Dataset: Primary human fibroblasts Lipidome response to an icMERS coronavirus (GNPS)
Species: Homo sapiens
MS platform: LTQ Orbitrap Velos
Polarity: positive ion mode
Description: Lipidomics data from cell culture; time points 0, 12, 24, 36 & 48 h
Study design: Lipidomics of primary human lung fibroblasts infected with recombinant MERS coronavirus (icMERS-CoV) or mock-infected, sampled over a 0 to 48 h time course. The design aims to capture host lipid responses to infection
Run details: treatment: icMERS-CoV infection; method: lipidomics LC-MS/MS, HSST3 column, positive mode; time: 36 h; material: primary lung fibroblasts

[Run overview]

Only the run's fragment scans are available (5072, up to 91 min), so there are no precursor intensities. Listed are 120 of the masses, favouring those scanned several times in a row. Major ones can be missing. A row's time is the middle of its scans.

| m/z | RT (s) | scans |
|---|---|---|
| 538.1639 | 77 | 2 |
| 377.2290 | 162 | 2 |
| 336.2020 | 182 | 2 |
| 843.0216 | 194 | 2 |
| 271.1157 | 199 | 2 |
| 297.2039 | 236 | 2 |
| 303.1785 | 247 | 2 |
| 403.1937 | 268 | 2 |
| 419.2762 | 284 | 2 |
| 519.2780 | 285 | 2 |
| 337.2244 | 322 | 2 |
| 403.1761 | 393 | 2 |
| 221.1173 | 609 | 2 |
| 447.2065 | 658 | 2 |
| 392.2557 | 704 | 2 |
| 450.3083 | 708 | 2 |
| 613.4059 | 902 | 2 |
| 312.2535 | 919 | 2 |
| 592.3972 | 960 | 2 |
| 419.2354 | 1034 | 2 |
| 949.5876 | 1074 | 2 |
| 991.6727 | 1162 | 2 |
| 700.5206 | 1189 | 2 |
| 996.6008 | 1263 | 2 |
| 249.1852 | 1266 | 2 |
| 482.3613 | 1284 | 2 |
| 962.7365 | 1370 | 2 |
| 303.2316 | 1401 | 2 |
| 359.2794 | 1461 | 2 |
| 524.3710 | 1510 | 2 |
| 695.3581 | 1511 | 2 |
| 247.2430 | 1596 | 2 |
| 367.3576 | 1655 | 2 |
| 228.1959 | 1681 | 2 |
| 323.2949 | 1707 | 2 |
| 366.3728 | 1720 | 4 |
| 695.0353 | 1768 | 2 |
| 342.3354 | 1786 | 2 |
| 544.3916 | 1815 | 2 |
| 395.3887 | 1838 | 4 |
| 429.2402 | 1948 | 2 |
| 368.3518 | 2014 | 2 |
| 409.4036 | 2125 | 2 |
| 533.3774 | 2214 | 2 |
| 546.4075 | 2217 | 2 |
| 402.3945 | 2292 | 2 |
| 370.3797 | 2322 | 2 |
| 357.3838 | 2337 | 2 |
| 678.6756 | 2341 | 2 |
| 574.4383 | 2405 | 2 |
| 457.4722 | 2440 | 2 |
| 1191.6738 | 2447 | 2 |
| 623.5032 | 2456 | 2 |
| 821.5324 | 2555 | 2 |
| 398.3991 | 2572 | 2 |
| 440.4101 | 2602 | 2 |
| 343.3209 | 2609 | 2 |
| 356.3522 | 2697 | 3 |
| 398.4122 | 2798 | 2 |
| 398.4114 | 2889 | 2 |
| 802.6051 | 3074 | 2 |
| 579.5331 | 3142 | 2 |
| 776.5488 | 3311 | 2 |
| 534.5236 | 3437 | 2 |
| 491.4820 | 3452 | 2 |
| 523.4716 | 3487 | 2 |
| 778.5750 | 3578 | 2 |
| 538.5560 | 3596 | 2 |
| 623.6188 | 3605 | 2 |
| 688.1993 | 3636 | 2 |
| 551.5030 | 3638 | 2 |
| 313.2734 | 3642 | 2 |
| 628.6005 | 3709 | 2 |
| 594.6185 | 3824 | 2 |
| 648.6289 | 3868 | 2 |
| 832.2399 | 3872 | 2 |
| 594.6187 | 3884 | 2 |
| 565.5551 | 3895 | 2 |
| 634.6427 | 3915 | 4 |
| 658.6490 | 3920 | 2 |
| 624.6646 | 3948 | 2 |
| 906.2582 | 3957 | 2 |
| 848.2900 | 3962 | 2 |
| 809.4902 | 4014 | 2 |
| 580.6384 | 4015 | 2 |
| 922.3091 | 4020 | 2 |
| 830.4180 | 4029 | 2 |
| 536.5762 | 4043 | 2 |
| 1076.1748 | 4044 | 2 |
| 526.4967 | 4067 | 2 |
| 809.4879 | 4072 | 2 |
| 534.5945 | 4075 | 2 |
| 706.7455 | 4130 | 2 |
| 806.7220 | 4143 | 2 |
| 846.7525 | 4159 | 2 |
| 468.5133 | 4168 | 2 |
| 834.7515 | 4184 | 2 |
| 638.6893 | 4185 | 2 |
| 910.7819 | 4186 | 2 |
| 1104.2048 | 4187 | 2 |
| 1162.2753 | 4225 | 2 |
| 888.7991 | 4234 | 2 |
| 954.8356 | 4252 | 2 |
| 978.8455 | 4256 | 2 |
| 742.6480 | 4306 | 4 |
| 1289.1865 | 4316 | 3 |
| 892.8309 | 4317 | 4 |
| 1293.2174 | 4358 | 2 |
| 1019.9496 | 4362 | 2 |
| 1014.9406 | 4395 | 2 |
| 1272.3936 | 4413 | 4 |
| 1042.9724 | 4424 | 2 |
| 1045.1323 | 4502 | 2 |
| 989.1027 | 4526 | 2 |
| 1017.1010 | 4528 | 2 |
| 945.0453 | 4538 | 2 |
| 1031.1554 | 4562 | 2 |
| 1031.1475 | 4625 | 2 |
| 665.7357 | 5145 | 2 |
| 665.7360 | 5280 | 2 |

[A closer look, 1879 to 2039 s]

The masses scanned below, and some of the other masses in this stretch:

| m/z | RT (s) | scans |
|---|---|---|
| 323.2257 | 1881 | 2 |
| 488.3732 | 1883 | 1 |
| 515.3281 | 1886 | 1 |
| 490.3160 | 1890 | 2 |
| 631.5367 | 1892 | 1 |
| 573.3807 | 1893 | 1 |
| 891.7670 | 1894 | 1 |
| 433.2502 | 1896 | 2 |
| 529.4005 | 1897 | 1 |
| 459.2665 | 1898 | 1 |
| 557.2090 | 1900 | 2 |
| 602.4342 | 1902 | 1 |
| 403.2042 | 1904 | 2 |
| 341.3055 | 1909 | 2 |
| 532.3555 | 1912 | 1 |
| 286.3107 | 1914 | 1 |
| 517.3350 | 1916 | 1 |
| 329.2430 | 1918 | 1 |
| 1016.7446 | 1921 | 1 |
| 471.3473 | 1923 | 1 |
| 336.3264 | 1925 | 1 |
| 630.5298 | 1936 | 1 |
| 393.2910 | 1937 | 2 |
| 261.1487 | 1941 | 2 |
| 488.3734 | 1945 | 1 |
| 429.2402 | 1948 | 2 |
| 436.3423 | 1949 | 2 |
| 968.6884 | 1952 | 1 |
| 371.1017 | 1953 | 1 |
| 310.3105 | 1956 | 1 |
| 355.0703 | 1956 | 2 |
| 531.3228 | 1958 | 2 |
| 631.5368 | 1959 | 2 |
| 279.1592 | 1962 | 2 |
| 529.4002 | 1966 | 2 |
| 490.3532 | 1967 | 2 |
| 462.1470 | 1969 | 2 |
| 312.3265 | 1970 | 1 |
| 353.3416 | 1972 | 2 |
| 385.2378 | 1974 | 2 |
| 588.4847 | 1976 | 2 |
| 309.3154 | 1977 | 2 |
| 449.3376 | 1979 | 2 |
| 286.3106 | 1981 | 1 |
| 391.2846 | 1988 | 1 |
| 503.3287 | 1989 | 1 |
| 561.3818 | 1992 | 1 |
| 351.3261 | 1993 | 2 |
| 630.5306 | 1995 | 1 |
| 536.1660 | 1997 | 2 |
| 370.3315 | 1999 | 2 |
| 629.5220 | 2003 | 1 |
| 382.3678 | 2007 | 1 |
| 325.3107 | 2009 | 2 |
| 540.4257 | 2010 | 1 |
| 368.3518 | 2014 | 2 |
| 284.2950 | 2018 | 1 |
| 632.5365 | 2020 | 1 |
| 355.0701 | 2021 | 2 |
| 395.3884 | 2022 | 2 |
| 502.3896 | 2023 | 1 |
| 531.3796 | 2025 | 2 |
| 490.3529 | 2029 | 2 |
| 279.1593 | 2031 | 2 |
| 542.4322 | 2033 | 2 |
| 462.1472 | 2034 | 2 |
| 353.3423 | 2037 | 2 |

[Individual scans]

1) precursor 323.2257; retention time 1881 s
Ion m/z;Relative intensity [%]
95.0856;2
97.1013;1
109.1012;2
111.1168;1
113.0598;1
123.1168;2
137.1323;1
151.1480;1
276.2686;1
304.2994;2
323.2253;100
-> Fragments with one fitting formula: 151.1480 C11H19+, 137.1323 C10H17+, 123.1168 C9H15+, 111.1168 C8H15+, 109.1012 C8H13+, 97.1013 C7H13+, 95.0856 C7H11+.

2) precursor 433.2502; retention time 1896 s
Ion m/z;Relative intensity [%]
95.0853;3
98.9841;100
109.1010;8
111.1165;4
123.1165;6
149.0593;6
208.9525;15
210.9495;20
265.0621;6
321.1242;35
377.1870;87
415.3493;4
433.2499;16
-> Losses from the precursor: C4H8 to 377.1870. Fragments with one fitting formula: 123.1165 C9H15+, 109.1010 C8H13+. Candidate ion formulas, none certain: C25H38O4P+ 0.11.

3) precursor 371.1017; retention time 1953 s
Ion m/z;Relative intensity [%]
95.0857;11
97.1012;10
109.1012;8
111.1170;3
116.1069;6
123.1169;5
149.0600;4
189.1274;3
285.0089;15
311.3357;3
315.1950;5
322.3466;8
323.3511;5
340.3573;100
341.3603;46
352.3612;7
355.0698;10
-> Fragments with one fitting formula: 109.1012 C8H13+, 97.1012 C7H13+, 95.0857 C7H11+.

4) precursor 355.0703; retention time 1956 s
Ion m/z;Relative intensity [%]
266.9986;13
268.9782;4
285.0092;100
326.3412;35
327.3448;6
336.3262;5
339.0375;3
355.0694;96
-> Reads as siloxane background ion.

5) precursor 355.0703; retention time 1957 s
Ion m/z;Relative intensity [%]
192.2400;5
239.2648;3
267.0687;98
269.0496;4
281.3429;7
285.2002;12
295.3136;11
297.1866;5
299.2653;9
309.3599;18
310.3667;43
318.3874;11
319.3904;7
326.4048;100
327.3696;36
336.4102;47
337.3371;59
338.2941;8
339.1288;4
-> Reads as siloxane background ion. A better scan would help confirm this.

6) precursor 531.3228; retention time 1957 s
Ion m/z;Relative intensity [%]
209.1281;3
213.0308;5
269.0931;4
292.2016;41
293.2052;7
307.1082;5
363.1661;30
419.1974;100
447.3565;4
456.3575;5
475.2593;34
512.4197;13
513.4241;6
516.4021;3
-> Tentative composition C31H48O5P+.
Peak formulas, by exact mass:
m/z 213.0308 C9H10O4P+
m/z 307.1082 C16H20O4P+
m/z 419.1974 C23H32O5P+
m/z 475.2593 C27H40O5P+ (C4H8 lost)

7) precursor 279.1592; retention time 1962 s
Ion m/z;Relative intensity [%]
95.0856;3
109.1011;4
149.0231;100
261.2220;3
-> Tentatively Dibutyl phthalate, CCCCOC(=O)c1ccccc1C(=O)OCCCC or a related isomer (C16H22O4, [M+H]+).
Peak formulas, by exact mass:
m/z 109.1011 C8H13+
m/z 149.0231 C8H5O3+

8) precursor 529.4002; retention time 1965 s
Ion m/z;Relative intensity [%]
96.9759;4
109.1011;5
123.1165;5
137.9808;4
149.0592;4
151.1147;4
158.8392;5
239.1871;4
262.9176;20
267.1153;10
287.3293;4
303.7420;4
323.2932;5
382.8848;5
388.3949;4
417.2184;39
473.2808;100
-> Tentative composition C32H53N2O4+. A better scan would help confirm this.

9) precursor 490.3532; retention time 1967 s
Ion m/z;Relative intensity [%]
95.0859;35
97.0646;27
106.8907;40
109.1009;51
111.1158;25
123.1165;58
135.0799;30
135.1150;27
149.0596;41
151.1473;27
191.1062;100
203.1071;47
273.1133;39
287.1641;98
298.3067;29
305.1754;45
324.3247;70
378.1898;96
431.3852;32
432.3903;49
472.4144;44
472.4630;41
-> Tentative composition C29H48NO5+.
Peak formulas, by exact mass:
m/z 95.0859 C7H11+
m/z 97.0646 C6H9O+
m/z 109.1009 C8H13+
m/z 111.1158 C8H15+
m/z 123.1165 C9H15+
m/z 135.0799 C9H11O+
m/z 149.0596 C9H9O2+
m/z 151.1473 C11H19+
m/z 191.1062 C12H15O2+
m/z 203.1071 C13H15O2+
m/z 287.1641 C18H23O3+
m/z 305.1754 C18H25O4+
m/z 324.3247 C21H42NO+

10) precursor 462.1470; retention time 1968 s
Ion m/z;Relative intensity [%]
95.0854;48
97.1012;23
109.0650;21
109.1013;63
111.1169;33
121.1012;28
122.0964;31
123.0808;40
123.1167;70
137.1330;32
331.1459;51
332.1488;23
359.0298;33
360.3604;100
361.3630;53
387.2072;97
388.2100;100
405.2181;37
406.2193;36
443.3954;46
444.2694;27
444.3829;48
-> Tentative composition C22H30ClNNaO4S+.

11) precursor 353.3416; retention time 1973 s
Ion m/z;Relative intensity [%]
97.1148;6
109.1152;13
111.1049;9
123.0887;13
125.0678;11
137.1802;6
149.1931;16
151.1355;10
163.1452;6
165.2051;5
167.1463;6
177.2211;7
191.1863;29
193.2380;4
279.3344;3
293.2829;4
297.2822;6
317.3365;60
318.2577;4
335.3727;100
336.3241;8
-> Composition C23H45O2+; not identified further. A better scan would help confirm this. Some main peaks are unassigned, so the spectrum may be mixed.

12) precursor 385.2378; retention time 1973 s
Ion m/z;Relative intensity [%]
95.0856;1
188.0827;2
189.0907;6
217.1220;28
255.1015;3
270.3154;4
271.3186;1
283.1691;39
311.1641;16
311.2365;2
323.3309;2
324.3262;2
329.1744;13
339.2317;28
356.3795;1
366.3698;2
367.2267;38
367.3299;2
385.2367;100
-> Composition C24H33O4+; not identified further.
Peak formulas, by exact mass:
m/z 189.0907 C12H13O2+
m/z 217.1220 C14H17O2+
m/z 255.1015 C16H15O3+
m/z 283.1691 C19H23O2+
m/z 311.1641 C20H23O3+ (C4H10O lost)
m/z 311.2365 C22H31O+ (C2H2O3 lost)
m/z 329.1744 C20H25O4+ (C4H8 lost)
m/z 339.2317 C23H31O2+ (CH2O2 lost)
m/z 367.2267 C24H31O3+ (H2O lost)
m/z 385.2367 C24H33O4+ (precursor)

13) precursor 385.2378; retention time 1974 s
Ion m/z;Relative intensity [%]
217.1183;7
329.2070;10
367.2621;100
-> Composition C24H33O4+; not identified further. A better scan would help confirm this. Some main peaks are unassigned, so the spectrum may be mixed.

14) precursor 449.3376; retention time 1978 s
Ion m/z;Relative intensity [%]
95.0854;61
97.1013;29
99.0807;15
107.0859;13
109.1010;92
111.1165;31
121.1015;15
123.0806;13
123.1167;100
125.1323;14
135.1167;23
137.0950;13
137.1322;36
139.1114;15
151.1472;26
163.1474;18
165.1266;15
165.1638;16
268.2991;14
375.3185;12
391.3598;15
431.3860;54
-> Candidate ion formulas, none certain: C26H45N2O4+ 0.60. The first would be C26H44N2O4 as [M+H]+. Assuming C26H45N2O4+: assigned product ions: 268.2991 C18H38N+, 165.1638 C12H21+, 165.1266 C11H17O+, 163.1474 C12H19+, 151.1472 C11H19+, 139.1114 C9H15O+, 137.1322 C10H17+, 137.0950 C9H13O+, 135.1167 C10H15+, 125.1323 C9H17+, 123.1167 C9H15+, 123.0806 C8H11O+, 121.1015 C9H13+, 111.1165 C8H15+, 109.1010 C8H13+, 107.0859 C8H11+, 99.0807 C6H11O+, 97.1013 C7H13+, 95.0854 C7H11+.

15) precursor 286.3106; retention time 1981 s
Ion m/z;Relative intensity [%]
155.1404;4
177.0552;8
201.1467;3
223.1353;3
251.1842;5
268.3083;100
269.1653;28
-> Tentative composition C18H40NO+. A better scan would help confirm this.

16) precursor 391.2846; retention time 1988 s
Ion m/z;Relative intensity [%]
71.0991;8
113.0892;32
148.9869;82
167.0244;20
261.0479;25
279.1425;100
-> Tentative composition C24H39O4+. A better scan would help confirm this. Some main peaks are unassigned, so the spectrum may be mixed.

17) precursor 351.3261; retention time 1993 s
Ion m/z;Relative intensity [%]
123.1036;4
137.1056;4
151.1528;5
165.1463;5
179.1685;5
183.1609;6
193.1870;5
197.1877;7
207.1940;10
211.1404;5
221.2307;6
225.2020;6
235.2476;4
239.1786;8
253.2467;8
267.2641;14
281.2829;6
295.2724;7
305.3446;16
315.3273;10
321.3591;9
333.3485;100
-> Composition C23H43O2+; not identified further. A better scan would help confirm this. Some main peaks are unassigned, so the spectrum may be mixed.

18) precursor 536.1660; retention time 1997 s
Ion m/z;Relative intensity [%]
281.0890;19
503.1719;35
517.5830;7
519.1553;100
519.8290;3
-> Reads as siloxane background ion. A better scan would help confirm this.

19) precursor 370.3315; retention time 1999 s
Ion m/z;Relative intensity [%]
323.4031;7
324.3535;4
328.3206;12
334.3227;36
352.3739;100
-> Composition C22H44NO3+; not identified further. A better scan would help confirm this. Some main peaks are unassigned, so the spectrum may be mixed.

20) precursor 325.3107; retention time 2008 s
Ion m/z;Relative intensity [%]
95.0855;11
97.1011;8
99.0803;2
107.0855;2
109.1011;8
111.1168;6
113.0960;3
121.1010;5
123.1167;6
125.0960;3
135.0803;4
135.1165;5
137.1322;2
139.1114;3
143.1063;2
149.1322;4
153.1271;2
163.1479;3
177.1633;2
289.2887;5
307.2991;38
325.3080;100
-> Likely formula C21H40O2 ([M+H]+, ion C21H41O2+).
Peak formulas, by exact mass:
m/z 95.0855 C7H11+
m/z 97.1011 C7H13+
m/z 99.0803 C6H11O+
m/z 107.0855 C8H11+
m/z 109.1011 C8H13+
m/z 111.1168 C8H15+
m/z 113.0960 C7H13O+
m/z 121.1010 C9H13+
m/z 123.1167 C9H15+
m/z 125.0960 C8H13O+
m/z 135.1165 C10H15+
m/z 137.1322 C10H17+
m/z 139.1114 C9H15O+
m/z 143.1063 C8H15O2+
m/z 149.1322 C11H17+
m/z 153.1271 C10H17O+
m/z 163.1479 C12H19+
m/z 177.1633 C13H21+
m/z 289.2887 C21H37+ (2 H2O lost)
m/z 307.2991 C21H39O+ (H2O lost)
m/z 325.3080 C21H41O2+ (precursor)

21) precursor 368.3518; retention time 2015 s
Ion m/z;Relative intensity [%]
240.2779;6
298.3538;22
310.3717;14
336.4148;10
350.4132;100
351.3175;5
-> Tentative composition C23H46NO2+. Some main peaks are unassigned, so the spectrum may be mixed.

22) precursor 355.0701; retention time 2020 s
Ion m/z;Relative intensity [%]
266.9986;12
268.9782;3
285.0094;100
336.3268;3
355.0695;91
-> Reads as siloxane background ion.

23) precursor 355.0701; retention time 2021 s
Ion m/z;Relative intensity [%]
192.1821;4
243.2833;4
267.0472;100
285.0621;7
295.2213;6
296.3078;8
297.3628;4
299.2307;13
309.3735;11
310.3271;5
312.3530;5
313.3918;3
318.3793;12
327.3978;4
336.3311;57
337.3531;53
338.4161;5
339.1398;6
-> Reads as siloxane background ion. A better scan would help confirm this.

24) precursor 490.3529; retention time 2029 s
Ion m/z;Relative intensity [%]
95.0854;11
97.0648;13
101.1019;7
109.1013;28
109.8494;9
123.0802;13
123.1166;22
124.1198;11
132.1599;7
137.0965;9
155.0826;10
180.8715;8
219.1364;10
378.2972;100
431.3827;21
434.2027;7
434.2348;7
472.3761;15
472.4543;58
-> Tentative composition C29H48NO5+.

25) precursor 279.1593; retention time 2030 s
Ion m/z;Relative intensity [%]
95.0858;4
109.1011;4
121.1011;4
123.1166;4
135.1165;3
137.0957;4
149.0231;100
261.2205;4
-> Likely formula C16H22O4 ([M+H]+, ion C16H23O4+).
Peak formulas, by exact mass:
m/z 109.1011 C8H13+
m/z 121.1011 C9H13+
m/z 123.1166 C9H15+
m/z 149.0231 C8H5O3+

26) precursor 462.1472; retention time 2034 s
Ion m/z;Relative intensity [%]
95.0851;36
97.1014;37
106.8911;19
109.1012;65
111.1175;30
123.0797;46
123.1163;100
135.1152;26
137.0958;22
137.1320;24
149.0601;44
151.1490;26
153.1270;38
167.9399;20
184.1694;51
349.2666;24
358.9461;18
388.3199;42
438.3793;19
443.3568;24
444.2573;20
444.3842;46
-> Tentative composition C22H30ClNNaO4S+.
Peak formulas, by exact mass:
m/z 95.0851 C7H11+
m/z 97.1014 C7H13+
m/z 109.1012 C8H13+
m/z 111.1175 C8H15+
m/z 123.0797 C8H11O+
m/z 123.1163 C9H15+
m/z 137.0958 C9H13O+
m/z 137.1320 C10H17+
m/z 149.0601 C9H9O2+
m/z 151.1490 C11H19+
m/z 153.1270 C10H17O+
m/z 167.9399 C5H2ClNaOS+•
m/z 184.1694 C11H22NO+
Ranked candidates for C22H30ClNO4S [M+Na]+:
Cc1cc(Cl)ccc1S(=O)(=O)NCC1C2CCC(CC2)C1C=CCCCC(=O)O (38%)
something else (62%)

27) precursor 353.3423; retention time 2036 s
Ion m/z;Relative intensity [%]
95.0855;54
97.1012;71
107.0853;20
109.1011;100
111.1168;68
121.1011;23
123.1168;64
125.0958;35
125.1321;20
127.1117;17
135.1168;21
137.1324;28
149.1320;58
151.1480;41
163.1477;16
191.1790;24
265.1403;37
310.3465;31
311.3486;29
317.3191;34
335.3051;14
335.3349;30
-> Likely formula C23H44O2 ([M+H]+, ion C23H45O2+).
Peak formulas, by exact mass:
m/z 95.0855 C7H11+
m/z 97.1012 C7H13+
m/z 107.0853 C8H11+
m/z 109.1011 C8H13+
m/z 111.1168 C8H15+
m/z 121.1011 C9H13+
m/z 123.1168 C9H15+
m/z 125.0958 C8H13O+
m/z 125.1321 C9H17+
m/z 127.1117 C8H15O+
m/z 135.1168 C10H15+
m/z 137.1324 C10H17+
m/z 149.1320 C11H17+
m/z 151.1480 C11H19+
m/z 163.1477 C12H19+
m/z 191.1790 C14H23+
m/z 317.3191 C23H41+ (2 H2O lost)

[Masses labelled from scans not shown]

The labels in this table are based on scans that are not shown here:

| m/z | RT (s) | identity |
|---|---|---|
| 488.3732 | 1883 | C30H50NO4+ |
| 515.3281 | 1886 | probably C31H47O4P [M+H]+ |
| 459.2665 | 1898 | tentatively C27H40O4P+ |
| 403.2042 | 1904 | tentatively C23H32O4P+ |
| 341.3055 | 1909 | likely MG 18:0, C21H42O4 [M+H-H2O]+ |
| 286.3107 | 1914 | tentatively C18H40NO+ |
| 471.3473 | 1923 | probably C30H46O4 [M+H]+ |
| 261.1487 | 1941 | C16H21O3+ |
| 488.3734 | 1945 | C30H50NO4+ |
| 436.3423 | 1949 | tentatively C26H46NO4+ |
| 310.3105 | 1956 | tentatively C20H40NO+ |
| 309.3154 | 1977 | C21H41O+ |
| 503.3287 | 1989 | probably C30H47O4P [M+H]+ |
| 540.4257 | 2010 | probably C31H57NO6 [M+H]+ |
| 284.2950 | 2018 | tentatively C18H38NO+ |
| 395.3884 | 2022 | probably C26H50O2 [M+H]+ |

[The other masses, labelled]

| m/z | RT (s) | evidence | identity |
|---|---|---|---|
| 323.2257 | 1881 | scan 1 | unknown |
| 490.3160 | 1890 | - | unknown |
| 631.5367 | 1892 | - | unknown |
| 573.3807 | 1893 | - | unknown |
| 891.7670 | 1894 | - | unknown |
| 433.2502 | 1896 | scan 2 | unknown |
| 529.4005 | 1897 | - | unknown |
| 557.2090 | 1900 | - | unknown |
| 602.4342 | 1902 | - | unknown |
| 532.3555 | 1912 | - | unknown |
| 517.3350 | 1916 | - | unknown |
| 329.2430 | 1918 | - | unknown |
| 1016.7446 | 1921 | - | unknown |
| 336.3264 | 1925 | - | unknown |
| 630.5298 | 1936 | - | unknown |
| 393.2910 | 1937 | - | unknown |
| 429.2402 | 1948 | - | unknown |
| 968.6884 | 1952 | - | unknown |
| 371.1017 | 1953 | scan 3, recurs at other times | unknown (perhaps background, or a peak's tail) |
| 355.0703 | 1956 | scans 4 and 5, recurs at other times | probably a siloxane background ion (perhaps background, or a peak's tail) |
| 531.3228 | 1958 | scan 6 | tentatively C31H48O5P+ |
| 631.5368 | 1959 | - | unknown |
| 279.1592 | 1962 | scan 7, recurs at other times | tentatively Dibutyl phthalate or an isomer, C16H22O4 [M+H]+, usually a lab contaminant (perhaps background, or a peak's tail) |
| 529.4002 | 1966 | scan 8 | tentatively C32H53N2O4+ |
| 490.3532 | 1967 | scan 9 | tentatively C29H48NO5+ |
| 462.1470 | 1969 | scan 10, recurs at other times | tentatively C22H30ClNNaO4S+ (perhaps background, or a peak's tail) |
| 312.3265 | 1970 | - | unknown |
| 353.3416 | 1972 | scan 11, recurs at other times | probably C23H45O2+ (the spectrum may be mixed) (perhaps background, or a peak's tail) |
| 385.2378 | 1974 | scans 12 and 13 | C24H33O4+ |
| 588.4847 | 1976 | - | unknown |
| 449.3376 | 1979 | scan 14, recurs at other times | unknown (perhaps background, or a peak's tail) |
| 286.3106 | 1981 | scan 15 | tentatively C18H40NO+ |
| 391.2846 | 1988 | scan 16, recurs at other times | tentatively C24H39O4+ (the spectrum may be mixed) (perhaps background, or a peak's tail) |
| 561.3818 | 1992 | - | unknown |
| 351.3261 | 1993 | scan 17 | probably C23H43O2+ (the spectrum may be mixed) |
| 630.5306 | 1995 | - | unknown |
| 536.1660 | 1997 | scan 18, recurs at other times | probably a siloxane background ion (perhaps background, or a peak's tail) |
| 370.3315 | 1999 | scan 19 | probably C22H44NO3+ (the spectrum may be mixed) |
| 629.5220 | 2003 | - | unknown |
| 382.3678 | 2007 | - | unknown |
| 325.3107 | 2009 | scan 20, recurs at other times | probably C21H40O2 [M+H]+ (perhaps background, or a peak's tail) |
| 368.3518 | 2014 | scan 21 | tentatively C23H46NO2+ (the spectrum may be mixed) |
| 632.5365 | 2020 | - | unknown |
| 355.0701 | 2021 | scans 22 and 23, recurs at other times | probably a siloxane background ion (perhaps background, or a peak's tail) |
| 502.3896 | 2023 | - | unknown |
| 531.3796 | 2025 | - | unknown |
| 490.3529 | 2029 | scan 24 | tentatively C29H48NO5+ |
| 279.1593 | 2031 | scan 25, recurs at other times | probably C16H22O4 [M+H]+ (perhaps background, or a peak's tail) |
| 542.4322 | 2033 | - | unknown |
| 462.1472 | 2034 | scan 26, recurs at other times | tentatively C22H30ClNNaO4S+ (perhaps background, or a peak's tail) |
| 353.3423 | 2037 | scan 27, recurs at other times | probably C23H44O2 [M+H]+ (perhaps background, or a peak's tail) |